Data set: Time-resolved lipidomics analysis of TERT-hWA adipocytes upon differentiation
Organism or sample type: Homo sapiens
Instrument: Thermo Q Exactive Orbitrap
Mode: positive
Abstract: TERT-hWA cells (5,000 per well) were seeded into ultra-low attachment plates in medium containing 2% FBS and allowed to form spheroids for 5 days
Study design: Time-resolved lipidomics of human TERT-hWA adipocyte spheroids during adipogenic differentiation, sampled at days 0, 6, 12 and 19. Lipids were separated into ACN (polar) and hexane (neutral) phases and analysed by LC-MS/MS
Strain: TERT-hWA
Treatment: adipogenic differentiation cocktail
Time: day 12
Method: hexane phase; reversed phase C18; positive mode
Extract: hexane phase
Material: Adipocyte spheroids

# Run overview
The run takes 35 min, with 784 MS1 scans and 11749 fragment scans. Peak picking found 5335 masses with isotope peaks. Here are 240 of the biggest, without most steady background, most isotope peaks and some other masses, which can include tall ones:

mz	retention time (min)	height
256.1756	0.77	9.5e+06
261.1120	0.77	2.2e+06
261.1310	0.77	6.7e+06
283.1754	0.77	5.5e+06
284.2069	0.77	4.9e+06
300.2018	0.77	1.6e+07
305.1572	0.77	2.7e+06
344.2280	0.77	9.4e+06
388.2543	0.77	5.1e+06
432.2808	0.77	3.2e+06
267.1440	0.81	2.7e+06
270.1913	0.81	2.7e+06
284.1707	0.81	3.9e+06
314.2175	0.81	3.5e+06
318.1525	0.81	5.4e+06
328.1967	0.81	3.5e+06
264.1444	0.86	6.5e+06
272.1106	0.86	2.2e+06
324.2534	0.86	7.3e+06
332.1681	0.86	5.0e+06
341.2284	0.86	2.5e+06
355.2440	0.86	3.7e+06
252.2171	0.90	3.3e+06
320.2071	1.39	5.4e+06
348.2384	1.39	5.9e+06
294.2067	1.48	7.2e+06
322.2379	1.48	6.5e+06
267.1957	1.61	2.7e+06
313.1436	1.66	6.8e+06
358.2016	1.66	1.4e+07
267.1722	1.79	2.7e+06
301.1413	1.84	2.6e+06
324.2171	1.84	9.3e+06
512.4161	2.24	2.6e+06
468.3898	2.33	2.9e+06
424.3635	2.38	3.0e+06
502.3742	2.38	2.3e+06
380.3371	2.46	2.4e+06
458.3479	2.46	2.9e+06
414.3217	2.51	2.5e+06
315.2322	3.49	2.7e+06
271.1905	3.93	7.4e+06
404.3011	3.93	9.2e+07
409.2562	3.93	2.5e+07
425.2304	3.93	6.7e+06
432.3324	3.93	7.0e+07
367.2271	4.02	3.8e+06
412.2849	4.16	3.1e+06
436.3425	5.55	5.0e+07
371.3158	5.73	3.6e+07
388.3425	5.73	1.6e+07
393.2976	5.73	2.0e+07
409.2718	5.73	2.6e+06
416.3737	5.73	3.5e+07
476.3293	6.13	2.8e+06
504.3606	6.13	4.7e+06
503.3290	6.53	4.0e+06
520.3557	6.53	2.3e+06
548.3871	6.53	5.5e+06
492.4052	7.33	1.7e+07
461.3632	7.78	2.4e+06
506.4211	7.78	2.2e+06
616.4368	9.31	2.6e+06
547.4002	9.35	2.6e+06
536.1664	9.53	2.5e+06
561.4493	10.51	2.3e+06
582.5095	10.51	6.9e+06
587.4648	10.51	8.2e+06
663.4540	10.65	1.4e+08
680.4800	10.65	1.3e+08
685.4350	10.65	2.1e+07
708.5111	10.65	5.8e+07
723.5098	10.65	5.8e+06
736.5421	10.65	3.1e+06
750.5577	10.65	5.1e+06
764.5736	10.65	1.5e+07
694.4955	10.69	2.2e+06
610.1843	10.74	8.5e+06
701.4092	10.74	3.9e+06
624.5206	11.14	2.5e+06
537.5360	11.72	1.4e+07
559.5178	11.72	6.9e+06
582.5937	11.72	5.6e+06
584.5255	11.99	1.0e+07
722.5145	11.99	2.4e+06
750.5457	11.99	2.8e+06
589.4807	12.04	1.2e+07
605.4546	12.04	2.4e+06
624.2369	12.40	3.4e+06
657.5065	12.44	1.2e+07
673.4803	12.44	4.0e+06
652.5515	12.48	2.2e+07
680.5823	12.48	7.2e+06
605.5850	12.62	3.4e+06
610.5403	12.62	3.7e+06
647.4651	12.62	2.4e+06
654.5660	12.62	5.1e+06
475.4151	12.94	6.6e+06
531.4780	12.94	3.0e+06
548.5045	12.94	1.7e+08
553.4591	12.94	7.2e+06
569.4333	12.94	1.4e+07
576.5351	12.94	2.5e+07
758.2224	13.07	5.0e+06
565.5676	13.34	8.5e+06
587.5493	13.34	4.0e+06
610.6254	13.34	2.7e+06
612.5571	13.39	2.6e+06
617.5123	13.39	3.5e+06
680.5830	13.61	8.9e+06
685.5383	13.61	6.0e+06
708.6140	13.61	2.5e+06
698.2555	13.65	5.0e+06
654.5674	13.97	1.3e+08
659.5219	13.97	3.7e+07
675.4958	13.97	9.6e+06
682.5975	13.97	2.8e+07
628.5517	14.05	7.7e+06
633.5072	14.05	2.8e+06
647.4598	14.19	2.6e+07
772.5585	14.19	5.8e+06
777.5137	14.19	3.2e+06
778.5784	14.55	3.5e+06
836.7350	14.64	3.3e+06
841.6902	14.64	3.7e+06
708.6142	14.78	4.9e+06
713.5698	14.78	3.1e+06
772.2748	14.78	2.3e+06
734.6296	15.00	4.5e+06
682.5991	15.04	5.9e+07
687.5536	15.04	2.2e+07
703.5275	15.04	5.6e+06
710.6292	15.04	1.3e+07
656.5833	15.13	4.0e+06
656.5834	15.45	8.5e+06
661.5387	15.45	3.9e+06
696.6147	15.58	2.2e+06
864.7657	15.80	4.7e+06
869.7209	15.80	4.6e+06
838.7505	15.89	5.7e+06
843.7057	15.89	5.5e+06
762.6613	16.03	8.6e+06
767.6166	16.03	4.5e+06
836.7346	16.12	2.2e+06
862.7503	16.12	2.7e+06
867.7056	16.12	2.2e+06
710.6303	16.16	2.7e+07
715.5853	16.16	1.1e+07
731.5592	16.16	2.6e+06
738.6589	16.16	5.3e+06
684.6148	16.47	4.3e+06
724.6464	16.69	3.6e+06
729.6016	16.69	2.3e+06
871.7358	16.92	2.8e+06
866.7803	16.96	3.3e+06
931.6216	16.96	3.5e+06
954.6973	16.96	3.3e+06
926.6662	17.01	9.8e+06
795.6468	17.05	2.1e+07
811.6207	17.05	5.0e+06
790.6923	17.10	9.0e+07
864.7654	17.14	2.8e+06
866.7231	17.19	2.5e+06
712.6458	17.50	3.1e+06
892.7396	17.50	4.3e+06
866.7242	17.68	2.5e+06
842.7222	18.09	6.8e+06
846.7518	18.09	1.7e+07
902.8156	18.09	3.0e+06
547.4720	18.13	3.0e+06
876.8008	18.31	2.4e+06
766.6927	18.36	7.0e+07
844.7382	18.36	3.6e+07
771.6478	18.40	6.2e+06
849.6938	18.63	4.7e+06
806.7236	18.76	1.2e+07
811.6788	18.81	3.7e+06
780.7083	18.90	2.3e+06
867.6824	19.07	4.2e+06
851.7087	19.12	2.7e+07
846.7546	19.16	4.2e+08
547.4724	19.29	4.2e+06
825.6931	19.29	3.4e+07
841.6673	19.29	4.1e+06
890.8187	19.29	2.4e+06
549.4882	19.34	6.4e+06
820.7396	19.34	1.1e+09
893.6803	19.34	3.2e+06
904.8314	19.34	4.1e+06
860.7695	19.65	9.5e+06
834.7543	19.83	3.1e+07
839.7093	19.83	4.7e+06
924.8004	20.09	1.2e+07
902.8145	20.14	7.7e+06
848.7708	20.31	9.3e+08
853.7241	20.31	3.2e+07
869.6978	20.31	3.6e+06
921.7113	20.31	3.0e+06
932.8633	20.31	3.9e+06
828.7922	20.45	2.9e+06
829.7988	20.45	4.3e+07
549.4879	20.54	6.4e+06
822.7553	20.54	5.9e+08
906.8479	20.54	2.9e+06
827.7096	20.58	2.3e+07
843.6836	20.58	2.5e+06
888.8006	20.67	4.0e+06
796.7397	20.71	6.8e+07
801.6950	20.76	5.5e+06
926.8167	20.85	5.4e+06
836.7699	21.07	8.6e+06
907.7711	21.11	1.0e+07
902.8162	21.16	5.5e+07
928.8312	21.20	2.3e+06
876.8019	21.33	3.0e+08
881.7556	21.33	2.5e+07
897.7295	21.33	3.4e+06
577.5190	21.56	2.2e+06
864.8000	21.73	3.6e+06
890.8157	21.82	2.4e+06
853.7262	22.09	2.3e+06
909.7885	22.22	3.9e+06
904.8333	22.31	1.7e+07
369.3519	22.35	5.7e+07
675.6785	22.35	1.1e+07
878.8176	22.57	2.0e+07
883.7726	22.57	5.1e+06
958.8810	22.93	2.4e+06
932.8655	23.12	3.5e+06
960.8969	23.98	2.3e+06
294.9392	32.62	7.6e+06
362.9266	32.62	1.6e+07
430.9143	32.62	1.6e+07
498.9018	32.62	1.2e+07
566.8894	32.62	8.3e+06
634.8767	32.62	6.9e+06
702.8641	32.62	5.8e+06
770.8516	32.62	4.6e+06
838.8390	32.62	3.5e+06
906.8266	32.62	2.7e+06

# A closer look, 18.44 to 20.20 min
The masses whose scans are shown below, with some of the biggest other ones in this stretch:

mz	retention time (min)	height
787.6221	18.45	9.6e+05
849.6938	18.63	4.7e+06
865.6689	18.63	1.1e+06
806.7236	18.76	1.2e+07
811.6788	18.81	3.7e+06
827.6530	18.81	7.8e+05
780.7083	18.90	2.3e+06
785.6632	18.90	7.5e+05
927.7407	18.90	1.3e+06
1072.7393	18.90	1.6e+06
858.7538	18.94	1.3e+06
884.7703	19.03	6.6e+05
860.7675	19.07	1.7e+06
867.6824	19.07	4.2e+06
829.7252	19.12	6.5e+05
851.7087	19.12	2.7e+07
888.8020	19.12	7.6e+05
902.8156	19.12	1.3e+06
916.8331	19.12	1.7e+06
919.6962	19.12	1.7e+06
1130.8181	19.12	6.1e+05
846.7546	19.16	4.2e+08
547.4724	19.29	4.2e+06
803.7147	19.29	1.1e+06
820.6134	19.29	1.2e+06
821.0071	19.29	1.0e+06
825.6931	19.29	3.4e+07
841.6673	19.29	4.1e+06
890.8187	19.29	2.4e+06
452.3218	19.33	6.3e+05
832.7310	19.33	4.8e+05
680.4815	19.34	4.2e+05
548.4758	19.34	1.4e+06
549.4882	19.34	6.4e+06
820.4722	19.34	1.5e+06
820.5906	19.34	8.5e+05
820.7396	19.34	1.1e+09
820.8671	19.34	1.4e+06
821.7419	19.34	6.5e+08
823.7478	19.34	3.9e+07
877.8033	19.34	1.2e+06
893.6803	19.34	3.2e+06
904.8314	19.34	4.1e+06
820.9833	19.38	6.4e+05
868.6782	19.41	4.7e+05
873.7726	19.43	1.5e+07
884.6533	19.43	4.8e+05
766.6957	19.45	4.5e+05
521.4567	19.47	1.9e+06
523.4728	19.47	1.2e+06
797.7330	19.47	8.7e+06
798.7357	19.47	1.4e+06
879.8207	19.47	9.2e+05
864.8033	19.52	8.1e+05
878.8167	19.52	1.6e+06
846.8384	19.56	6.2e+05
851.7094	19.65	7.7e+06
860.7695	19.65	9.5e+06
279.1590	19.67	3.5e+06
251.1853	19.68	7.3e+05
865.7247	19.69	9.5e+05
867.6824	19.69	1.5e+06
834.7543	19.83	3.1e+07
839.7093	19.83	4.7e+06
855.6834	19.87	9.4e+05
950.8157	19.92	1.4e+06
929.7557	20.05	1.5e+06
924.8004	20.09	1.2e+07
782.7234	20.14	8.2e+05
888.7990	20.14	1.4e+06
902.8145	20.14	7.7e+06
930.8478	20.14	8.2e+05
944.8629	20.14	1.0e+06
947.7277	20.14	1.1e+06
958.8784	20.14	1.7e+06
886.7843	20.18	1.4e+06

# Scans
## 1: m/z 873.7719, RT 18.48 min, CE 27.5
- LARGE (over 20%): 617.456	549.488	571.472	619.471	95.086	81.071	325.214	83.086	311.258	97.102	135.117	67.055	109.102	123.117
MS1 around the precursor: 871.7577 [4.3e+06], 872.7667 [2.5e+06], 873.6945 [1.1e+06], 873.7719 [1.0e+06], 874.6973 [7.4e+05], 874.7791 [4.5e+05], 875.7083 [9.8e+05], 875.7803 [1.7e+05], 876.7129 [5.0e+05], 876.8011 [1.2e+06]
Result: Best ion formula, uncertain: C55H102NO6+. What was isolated is the M+1 isotope of that ion. (p = 0.75) The spectrum may be mixed.

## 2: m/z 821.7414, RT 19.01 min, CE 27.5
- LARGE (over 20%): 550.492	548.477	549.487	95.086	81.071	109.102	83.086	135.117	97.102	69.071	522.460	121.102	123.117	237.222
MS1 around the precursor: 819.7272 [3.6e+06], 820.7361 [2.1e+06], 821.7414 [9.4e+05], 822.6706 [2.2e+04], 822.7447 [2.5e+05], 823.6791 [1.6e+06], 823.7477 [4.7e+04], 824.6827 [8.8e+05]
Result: The ion is C51H98NO6+. (p = 0.93) Class: Glycerolipids. What was isolated is the M+1 isotope of that ion.

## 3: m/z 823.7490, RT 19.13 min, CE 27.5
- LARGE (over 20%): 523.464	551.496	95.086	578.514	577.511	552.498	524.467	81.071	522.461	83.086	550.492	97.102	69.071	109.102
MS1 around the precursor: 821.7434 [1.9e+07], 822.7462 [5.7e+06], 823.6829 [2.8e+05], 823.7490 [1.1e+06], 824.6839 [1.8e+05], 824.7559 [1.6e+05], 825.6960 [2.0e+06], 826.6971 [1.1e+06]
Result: The ion is C50H99N2O6+. This ion alone may not settle the call. (p = 0.98)

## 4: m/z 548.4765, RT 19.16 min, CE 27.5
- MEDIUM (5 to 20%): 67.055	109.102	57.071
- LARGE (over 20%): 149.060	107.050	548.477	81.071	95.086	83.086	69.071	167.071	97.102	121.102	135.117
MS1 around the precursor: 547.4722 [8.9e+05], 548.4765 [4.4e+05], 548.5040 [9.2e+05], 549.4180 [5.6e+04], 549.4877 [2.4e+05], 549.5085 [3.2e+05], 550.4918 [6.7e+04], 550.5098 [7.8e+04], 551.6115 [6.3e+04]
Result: Best ion formula, uncertain: C35H63O4+. The spectrum may be mixed.

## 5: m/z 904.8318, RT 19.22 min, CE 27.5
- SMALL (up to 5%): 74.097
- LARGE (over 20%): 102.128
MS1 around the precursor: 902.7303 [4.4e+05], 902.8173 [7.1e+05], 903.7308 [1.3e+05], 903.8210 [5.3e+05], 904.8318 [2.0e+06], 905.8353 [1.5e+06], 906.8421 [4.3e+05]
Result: Best ion formula, uncertain: C57H110NO6+. (p = 0.86)

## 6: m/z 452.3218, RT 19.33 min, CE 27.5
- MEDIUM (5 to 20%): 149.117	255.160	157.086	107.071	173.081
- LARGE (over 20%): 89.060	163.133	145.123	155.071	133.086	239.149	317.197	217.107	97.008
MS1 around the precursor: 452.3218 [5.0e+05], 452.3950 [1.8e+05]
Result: Peaks explained: 163.133 C8H19O3+, 89.060 C4H9O2+. Likely Bis[2-(2-butoxyethoxy)ethyl] hexandioate, CCCCOCCOCCOC(=O)CCCCC(=O)OCCOCCOCCCC (C22H42O8, [M+NH4]+). (p = 0.72).
Ranked candidates for C22H42O8 [M+NH4]+:
  Bis[2-(2-butoxyethoxy)ethyl] hexandioate, CCCCOCCOCCOC(=O)CCCCC(=O)OCCOCCOCCCC, p=0.72
  none of these, p=0.28

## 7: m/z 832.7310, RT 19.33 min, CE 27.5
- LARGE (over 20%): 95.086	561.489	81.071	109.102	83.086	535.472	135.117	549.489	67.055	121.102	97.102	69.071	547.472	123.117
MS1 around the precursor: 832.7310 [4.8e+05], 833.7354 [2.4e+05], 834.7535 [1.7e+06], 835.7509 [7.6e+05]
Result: Small ions: 135.117 C10H15+, 109.102 C8H13+, 95.086 C7H11+, 83.086 C6H11+, 81.071 C6H9+. Formula: undetermined. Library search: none.

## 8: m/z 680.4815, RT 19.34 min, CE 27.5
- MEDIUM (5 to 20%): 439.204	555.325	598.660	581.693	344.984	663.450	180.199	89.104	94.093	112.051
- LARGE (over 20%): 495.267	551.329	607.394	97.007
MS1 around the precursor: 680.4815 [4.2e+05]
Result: Best ion formula, uncertain: C42H67NO4P+. (p = 0.64) Class: Organic phosphoric acids and derivatives.

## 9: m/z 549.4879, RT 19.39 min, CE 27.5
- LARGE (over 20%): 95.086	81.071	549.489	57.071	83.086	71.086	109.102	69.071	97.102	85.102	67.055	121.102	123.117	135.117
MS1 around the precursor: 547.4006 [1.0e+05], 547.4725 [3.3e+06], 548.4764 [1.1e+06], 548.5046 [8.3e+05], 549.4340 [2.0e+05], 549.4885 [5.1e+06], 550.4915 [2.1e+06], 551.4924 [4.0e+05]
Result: The ion is C35H65O4+. (p = 1.00)

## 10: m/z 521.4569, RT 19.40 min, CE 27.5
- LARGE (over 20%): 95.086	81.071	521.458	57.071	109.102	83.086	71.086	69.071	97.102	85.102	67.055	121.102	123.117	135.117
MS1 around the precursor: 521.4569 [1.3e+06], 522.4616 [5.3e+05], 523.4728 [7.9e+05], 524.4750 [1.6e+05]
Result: Assigned product ions: 109.102 C8H13+, 95.086 C7H11+, 81.071 C6H9+, 57.071 C4H9+. The ion is C33H61O4+. (p = 0.99)

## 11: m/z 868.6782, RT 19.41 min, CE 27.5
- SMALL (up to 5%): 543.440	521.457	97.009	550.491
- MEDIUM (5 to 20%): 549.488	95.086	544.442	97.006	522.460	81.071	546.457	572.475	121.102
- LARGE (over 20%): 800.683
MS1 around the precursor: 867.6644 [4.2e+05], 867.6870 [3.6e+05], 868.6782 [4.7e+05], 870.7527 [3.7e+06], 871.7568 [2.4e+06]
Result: Small ions: 121.102 C9H13+, 95.086 C7H11+, 81.071 C6H9+. Formula: undetermined. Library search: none.

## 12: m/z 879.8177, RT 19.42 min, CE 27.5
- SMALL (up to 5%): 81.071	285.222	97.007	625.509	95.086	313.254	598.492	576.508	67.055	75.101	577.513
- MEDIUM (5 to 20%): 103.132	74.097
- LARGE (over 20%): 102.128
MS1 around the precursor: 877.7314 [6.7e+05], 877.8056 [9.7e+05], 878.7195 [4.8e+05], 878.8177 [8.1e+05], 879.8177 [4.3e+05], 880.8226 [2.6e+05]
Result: Small ions: 102.128 C6H16N+, 74.097 C4H12N+. Formula: undetermined. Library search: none.

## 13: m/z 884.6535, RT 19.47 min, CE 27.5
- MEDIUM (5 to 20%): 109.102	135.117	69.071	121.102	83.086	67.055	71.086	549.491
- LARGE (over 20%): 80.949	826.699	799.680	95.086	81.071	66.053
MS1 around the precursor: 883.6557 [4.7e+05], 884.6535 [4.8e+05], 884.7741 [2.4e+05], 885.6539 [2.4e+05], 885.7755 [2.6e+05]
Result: Small ions: 135.117 C10H15+, 109.102 C8H13+, 95.086 C7H11+, 81.071 C6H9+, 69.071 C5H9+. Formula: undetermined. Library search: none.

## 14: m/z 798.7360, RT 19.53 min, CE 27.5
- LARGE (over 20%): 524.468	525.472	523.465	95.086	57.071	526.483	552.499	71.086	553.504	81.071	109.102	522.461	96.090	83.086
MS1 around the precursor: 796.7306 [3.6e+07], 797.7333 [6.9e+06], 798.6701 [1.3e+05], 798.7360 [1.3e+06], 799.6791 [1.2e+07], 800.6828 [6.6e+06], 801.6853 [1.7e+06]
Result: Small ions: 109.102 C8H13+, 95.086 C7H11+, 81.071 C6H9+, 71.086 C5H11+, 57.071 C4H9+. Formula: undetermined. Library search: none.

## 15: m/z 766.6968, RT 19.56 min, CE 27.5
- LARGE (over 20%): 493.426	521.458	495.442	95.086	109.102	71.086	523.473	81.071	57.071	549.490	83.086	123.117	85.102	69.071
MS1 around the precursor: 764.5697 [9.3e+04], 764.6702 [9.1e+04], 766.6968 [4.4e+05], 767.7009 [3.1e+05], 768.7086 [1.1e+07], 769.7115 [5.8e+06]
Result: The ion is C47H92NO6+. (p = 1.00)

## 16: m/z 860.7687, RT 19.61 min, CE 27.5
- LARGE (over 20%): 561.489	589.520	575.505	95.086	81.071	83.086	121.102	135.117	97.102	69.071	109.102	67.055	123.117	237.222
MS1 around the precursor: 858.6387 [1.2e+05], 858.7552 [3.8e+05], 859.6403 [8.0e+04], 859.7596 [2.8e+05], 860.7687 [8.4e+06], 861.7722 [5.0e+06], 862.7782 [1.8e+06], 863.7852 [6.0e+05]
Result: Fragments: 589.520 C38H69O4+, 575.505 C37H67O4+, 561.489 C36H65O4+, 95.086 C7H11+, 83.086 C6H11+, 81.071 C6H9+. Lipid: TG 51:3 (C54H98O6, [M+NH4]+).

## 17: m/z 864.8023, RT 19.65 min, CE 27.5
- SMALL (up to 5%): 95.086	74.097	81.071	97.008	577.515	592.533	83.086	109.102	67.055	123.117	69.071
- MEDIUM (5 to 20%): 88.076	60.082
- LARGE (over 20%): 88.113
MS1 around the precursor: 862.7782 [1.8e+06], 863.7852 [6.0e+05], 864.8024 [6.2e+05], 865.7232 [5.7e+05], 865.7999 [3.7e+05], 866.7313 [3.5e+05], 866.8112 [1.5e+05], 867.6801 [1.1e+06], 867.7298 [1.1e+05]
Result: Best ion formula, uncertain: C54H106NO6+. (p = 0.88)

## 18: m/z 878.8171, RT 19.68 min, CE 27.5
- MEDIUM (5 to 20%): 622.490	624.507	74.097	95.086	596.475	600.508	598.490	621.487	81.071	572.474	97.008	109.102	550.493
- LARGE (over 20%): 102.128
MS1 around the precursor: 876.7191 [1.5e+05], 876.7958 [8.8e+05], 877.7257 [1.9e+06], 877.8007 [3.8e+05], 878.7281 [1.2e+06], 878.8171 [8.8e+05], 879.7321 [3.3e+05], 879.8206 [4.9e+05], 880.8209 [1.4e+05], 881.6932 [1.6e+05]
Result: The ion is C55H108NO6+. (p = 0.95)

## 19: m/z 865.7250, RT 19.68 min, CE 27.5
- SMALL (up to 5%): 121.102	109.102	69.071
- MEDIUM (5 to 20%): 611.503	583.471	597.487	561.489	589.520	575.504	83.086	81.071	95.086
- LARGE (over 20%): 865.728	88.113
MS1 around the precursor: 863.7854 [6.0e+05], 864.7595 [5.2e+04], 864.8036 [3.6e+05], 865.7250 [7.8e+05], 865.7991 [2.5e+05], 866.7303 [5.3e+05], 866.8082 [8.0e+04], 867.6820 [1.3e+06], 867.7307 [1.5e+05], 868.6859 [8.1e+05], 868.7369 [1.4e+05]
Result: Elutes with scan 16, and the two masses fit one molecule, C54H98O6, as [M+NH4]+ there and [M+Na]+ here. That would make the ion C54H98NaO6+.

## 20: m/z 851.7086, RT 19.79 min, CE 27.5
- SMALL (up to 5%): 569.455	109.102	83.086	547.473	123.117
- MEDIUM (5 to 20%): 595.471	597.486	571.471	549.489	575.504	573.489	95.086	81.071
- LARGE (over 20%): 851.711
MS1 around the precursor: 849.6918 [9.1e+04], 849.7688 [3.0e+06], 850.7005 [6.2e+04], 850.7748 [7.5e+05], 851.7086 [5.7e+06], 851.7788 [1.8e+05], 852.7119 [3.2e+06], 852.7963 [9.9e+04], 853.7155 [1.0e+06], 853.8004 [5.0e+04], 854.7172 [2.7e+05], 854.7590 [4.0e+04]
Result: Peaks explained: 597.486 C37H66NaO4+, 595.471 C37H64NaO4+, 571.471 C35H64NaO4+. Ion C53H96NaO6+, likely [M+Na]+ of C53H96O6; structure open. (p = 0.88)

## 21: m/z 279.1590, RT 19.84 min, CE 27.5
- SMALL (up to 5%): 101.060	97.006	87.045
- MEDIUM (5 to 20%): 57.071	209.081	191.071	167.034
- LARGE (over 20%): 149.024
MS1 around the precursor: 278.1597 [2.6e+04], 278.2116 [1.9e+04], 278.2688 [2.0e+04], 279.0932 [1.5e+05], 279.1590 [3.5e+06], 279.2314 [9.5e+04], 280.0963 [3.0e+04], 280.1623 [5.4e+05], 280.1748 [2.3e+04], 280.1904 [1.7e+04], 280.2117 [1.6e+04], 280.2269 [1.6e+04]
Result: Ion C16H23O4+, likely [M+H]+ of C16H22O4; structure open. (p = 0.96).
Ranked candidates for C16H22O4 [M+H]+:
  2-O-pentan-2-yl 1-O-propyl benzene-1,2-dicarboxylate, CCCOC(=O)c1ccccc1C(=O)OC(C)CCC, p=0.06
  Dibutyl phthalate, CCCCOC(=O)c1ccccc1C(=O)OCCCC, p=0.04
  Diisobutyl phthalate, CC(C)COC(=O)c1ccccc1C(=O)OCC(C)C, p=0.03
  none of these, p=0.87

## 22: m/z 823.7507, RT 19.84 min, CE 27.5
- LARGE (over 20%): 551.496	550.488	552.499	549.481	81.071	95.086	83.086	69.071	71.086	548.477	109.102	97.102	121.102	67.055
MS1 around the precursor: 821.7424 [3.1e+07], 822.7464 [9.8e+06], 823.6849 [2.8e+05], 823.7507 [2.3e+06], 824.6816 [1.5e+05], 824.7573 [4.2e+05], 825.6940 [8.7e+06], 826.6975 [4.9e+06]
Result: The ion is C50H99N2O6+. This ion alone may not settle the call. (p = 0.97)

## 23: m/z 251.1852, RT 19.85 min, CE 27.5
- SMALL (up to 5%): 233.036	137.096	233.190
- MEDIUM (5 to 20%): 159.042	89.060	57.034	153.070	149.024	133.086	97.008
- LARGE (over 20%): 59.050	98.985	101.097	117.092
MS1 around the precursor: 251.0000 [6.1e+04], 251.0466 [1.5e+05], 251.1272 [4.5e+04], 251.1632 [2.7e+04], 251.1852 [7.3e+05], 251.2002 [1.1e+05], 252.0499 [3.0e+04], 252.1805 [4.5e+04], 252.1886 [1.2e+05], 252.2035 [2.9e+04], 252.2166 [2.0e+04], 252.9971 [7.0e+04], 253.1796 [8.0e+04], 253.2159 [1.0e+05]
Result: Ion C12H27O5+, likely [M+H]+ of C12H26O5; structure open. (p = 0.98). Class: Organooxygen compounds.
Ranked candidates for C12H26O5 [M+H]+:
  Tetrapropylene glycol, CC(O)COC(C)COC(C)COC(C)CO, p=0.31
  1-[2-[2-(2-hydroxypropoxy)propoxy]propoxy]propan-2-ol, CC(O)COCC(C)OCC(C)OCC(C)O, p=0.06
  3-[3-[3-(3-hydroxypropoxy)propoxy]propoxy]propan-1-ol, OCCCOCCCOCCCOCCCO, p=0.05
  CC(O)COC(C)COCC(C)OCC(C)O, p=0.03
  none of these, p=0.55

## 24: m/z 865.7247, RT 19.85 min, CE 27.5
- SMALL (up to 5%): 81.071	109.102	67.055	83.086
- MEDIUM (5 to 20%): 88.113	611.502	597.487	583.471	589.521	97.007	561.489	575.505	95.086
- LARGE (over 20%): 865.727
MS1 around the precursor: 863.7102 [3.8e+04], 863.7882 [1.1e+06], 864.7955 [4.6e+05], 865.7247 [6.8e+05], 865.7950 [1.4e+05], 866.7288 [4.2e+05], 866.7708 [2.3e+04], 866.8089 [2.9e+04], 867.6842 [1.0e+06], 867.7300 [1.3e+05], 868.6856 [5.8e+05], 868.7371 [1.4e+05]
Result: This mass peaks at the same time as that of scan 16, and together they fit one molecule, C54H98O6, as [M+NH4]+ there and [M+Na]+ here. That would make the ion C54H98NaO6+.

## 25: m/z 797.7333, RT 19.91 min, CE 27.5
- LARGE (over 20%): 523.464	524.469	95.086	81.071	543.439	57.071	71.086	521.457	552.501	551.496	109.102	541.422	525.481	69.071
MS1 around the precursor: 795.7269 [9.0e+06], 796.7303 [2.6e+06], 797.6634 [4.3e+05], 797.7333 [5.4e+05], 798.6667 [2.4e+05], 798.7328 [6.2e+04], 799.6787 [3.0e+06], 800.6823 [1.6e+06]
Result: Small ions: 109.102 C8H13+, 95.086 C7H11+, 81.071 C6H9+, 71.086 C5H11+, 57.071 C4H9+. Formula: undetermined. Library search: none.

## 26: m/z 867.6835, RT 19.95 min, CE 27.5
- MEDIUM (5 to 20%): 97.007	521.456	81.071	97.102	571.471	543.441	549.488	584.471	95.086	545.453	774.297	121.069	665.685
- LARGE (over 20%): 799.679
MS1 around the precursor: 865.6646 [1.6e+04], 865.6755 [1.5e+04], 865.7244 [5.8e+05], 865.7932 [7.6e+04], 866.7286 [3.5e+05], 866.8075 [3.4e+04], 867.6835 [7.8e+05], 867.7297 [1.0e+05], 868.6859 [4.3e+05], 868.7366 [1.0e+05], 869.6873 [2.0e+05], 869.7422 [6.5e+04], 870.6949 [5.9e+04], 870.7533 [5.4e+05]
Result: Elutes with scan 20, and together they fit one molecule, C53H96O6, as [M+Na]+ there and [M+K]+ here. The ion is then C53H96KO6+.

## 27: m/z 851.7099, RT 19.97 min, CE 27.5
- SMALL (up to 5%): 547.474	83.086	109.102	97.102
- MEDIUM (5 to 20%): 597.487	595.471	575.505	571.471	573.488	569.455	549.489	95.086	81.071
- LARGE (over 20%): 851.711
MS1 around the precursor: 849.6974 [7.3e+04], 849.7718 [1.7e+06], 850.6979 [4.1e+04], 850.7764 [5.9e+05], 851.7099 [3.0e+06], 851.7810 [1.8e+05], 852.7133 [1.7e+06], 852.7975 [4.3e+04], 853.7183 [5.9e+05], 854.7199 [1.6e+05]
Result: Assigned ions: 597.487 C37H66NaO4+, 595.471 C37H64NaO4+, 571.471 C35H64NaO4+. Ion C53H96NaO6+, likely [M+Na]+ of C53H96O6; structure open. (p = 0.91)

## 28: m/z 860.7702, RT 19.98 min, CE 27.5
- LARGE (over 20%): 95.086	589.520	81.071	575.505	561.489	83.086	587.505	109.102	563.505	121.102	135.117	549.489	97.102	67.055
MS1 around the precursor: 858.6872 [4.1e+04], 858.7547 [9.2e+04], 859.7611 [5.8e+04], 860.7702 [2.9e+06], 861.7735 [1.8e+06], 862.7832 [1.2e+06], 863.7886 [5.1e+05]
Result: triacylglycerol; TG 51:3; C54H98O6; [M+NH4]+. Only the total of carbons and double bonds is known.

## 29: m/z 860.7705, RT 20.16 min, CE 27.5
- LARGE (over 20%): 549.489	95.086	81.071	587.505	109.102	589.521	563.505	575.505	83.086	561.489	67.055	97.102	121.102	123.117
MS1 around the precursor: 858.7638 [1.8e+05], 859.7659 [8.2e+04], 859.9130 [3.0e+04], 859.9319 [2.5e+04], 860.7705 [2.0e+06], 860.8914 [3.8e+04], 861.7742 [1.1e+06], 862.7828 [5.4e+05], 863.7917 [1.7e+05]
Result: Assigned product ions: 549.489 C35H65O4+, 95.086 C7H11+. Lipid: TG 51:3 (C54H98O6, [M+NH4]+). Only the total of carbons and double bonds is known.

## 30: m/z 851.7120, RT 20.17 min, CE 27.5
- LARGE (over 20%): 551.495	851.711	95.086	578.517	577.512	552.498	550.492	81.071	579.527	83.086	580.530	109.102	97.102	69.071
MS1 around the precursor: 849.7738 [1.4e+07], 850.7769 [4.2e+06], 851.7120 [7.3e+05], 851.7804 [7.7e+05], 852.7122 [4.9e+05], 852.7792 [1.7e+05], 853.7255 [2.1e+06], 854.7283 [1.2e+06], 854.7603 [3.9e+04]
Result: Best ion formula, uncertain: C53H96NaO6+. A better scan would help confirm this. The spectrum may be mixed.

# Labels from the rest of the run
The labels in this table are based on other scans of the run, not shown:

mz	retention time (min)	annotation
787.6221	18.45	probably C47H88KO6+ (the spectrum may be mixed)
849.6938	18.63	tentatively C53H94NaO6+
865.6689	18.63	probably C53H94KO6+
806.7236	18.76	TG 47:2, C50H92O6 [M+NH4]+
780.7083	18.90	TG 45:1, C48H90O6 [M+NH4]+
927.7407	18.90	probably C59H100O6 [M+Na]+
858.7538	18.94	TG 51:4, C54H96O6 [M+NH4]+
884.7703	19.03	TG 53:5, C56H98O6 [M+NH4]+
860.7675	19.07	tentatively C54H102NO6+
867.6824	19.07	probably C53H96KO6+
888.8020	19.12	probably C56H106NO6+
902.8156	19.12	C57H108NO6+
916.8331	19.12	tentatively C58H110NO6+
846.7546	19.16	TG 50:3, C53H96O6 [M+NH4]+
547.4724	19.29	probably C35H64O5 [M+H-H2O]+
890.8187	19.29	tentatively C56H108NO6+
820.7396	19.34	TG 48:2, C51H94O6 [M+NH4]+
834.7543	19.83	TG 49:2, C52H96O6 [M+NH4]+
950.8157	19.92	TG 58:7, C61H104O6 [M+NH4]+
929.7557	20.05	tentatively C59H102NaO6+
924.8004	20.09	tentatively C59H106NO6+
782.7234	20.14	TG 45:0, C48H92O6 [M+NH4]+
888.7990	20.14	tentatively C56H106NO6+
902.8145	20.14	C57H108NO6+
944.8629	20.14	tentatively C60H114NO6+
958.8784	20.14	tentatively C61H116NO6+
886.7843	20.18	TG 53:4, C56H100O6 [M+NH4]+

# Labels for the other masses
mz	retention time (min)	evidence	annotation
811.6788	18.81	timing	probably [M+Na]+ of the molecule that gives 806.7236 (TG 47:2)
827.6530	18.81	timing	probably [M+K]+ of the molecule that gives 806.7236 (TG 47:2)
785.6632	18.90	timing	probably [M+Na]+ of the molecule that gives 780.7083 (TG 45:1)
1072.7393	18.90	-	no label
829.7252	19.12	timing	probably [M+H]+ of the molecule that gives 846.7546 (TG 50:3)
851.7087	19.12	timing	probably [M+Na]+ of the molecule that gives 846.7546 (TG 50:3)
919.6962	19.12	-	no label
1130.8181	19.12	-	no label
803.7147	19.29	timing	probably [M+H]+ of the molecule that gives 820.7396 (TG 48:2)
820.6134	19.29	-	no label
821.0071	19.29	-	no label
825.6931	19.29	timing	probably [M+Na]+ of the molecule that gives 820.7396 (TG 48:2)
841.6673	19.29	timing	probably [M+K]+ of the molecule that gives 820.7396 (TG 48:2)
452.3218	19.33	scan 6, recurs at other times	likely Bis[2-(2-butoxyethoxy)ethyl] hexandioate, C22H42O8 [M+NH4]+, usually a lab contaminant (perhaps background, or a peak's tail)
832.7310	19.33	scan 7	no label
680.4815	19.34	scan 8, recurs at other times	tentatively C42H67NO4P+ (perhaps background, or a peak's tail)
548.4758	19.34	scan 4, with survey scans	probably an isotope peak of 547.4724
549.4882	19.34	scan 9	C35H65O4+
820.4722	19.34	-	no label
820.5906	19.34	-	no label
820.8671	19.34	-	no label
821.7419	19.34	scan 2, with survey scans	probably an isotope peak of 820.7396
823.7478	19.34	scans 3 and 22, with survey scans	probably an isotope peak of 820.7396, and not the ion that its scan alone suggests
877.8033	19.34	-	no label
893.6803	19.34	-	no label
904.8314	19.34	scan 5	tentatively C57H110NO6+
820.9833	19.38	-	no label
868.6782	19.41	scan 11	no label
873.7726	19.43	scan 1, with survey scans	probably an isotope peak of 872.7690
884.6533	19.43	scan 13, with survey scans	probably an isotope peak of 883.6551
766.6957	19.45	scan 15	C47H92NO6+
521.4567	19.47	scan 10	C33H61O4+
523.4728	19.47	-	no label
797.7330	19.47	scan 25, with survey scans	probably an isotope peak of 794.7242
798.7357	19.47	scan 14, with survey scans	probably an isotope peak of 794.7242
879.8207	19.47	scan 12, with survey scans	probably an isotope peak of 878.8167
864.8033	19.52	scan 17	tentatively C54H106NO6+
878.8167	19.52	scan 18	C55H108NO6+
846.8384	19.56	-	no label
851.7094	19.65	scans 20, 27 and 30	probably C53H96O6 [M+Na]+
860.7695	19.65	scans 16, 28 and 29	TG 51:3, C54H98O6 [M+NH4]+
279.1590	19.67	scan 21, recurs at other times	probably C16H22O4 [M+H]+ (perhaps background, or a peak's tail)
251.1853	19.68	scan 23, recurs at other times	probably C12H26O5 [M+H]+ (perhaps background, or a peak's tail)
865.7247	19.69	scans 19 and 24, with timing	probably [M+Na]+ of the molecule that gives 860.7695 (TG 51:3)
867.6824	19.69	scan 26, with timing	probably [M+K]+ of the molecule that gives 851.7094 (C53H96O6)
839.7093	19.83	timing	probably [M+Na]+ of the molecule that gives 834.7543 (TG 49:2)
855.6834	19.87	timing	probably [M+K]+ of the molecule that gives 834.7543 (TG 49:2)
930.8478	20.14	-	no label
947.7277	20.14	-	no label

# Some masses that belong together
- At 18.76 min, 3 masses probably come from one molecule, TG 47:2 (C50H92O6): 806.7236 [M+NH4]+, 811.6788 [M+Na]+ and 827.6530 [M+K]+.
- At 18.90 min, 2 masses probably come from one molecule, TG 45:1 (C48H90O6): 780.7083 [M+NH4]+ and 785.6632 [M+Na]+.
- At 19.16 min, 3 masses probably come from one molecule, TG 50:3 (C53H96O6): 846.7546 [M+NH4]+, 829.7252 [M+H]+ and 851.7087 [M+Na]+.
- At 19.34 min, 4 masses probably come from one molecule, TG 48:2 (C51H94O6): 820.7396 [M+NH4]+, 803.7147 [M+H]+, 825.6931 [M+Na]+ and 841.6673 [M+K]+.
- At 19.65 min, 2 masses probably come from one molecule, TG 51:3 (C54H98O6): 860.7695 [M+NH4]+ and 865.7247 [M+Na]+.
- At 19.65 min, 2 masses probably come from one molecule, C53H96O6: 851.7094 [M+Na]+ and 867.6824 [M+K]+.
- At 19.83 min, 3 masses probably come from one molecule, TG 49:2 (C52H96O6): 834.7543 [M+NH4]+, 839.7093 [M+Na]+ and 855.6834 [M+K]+.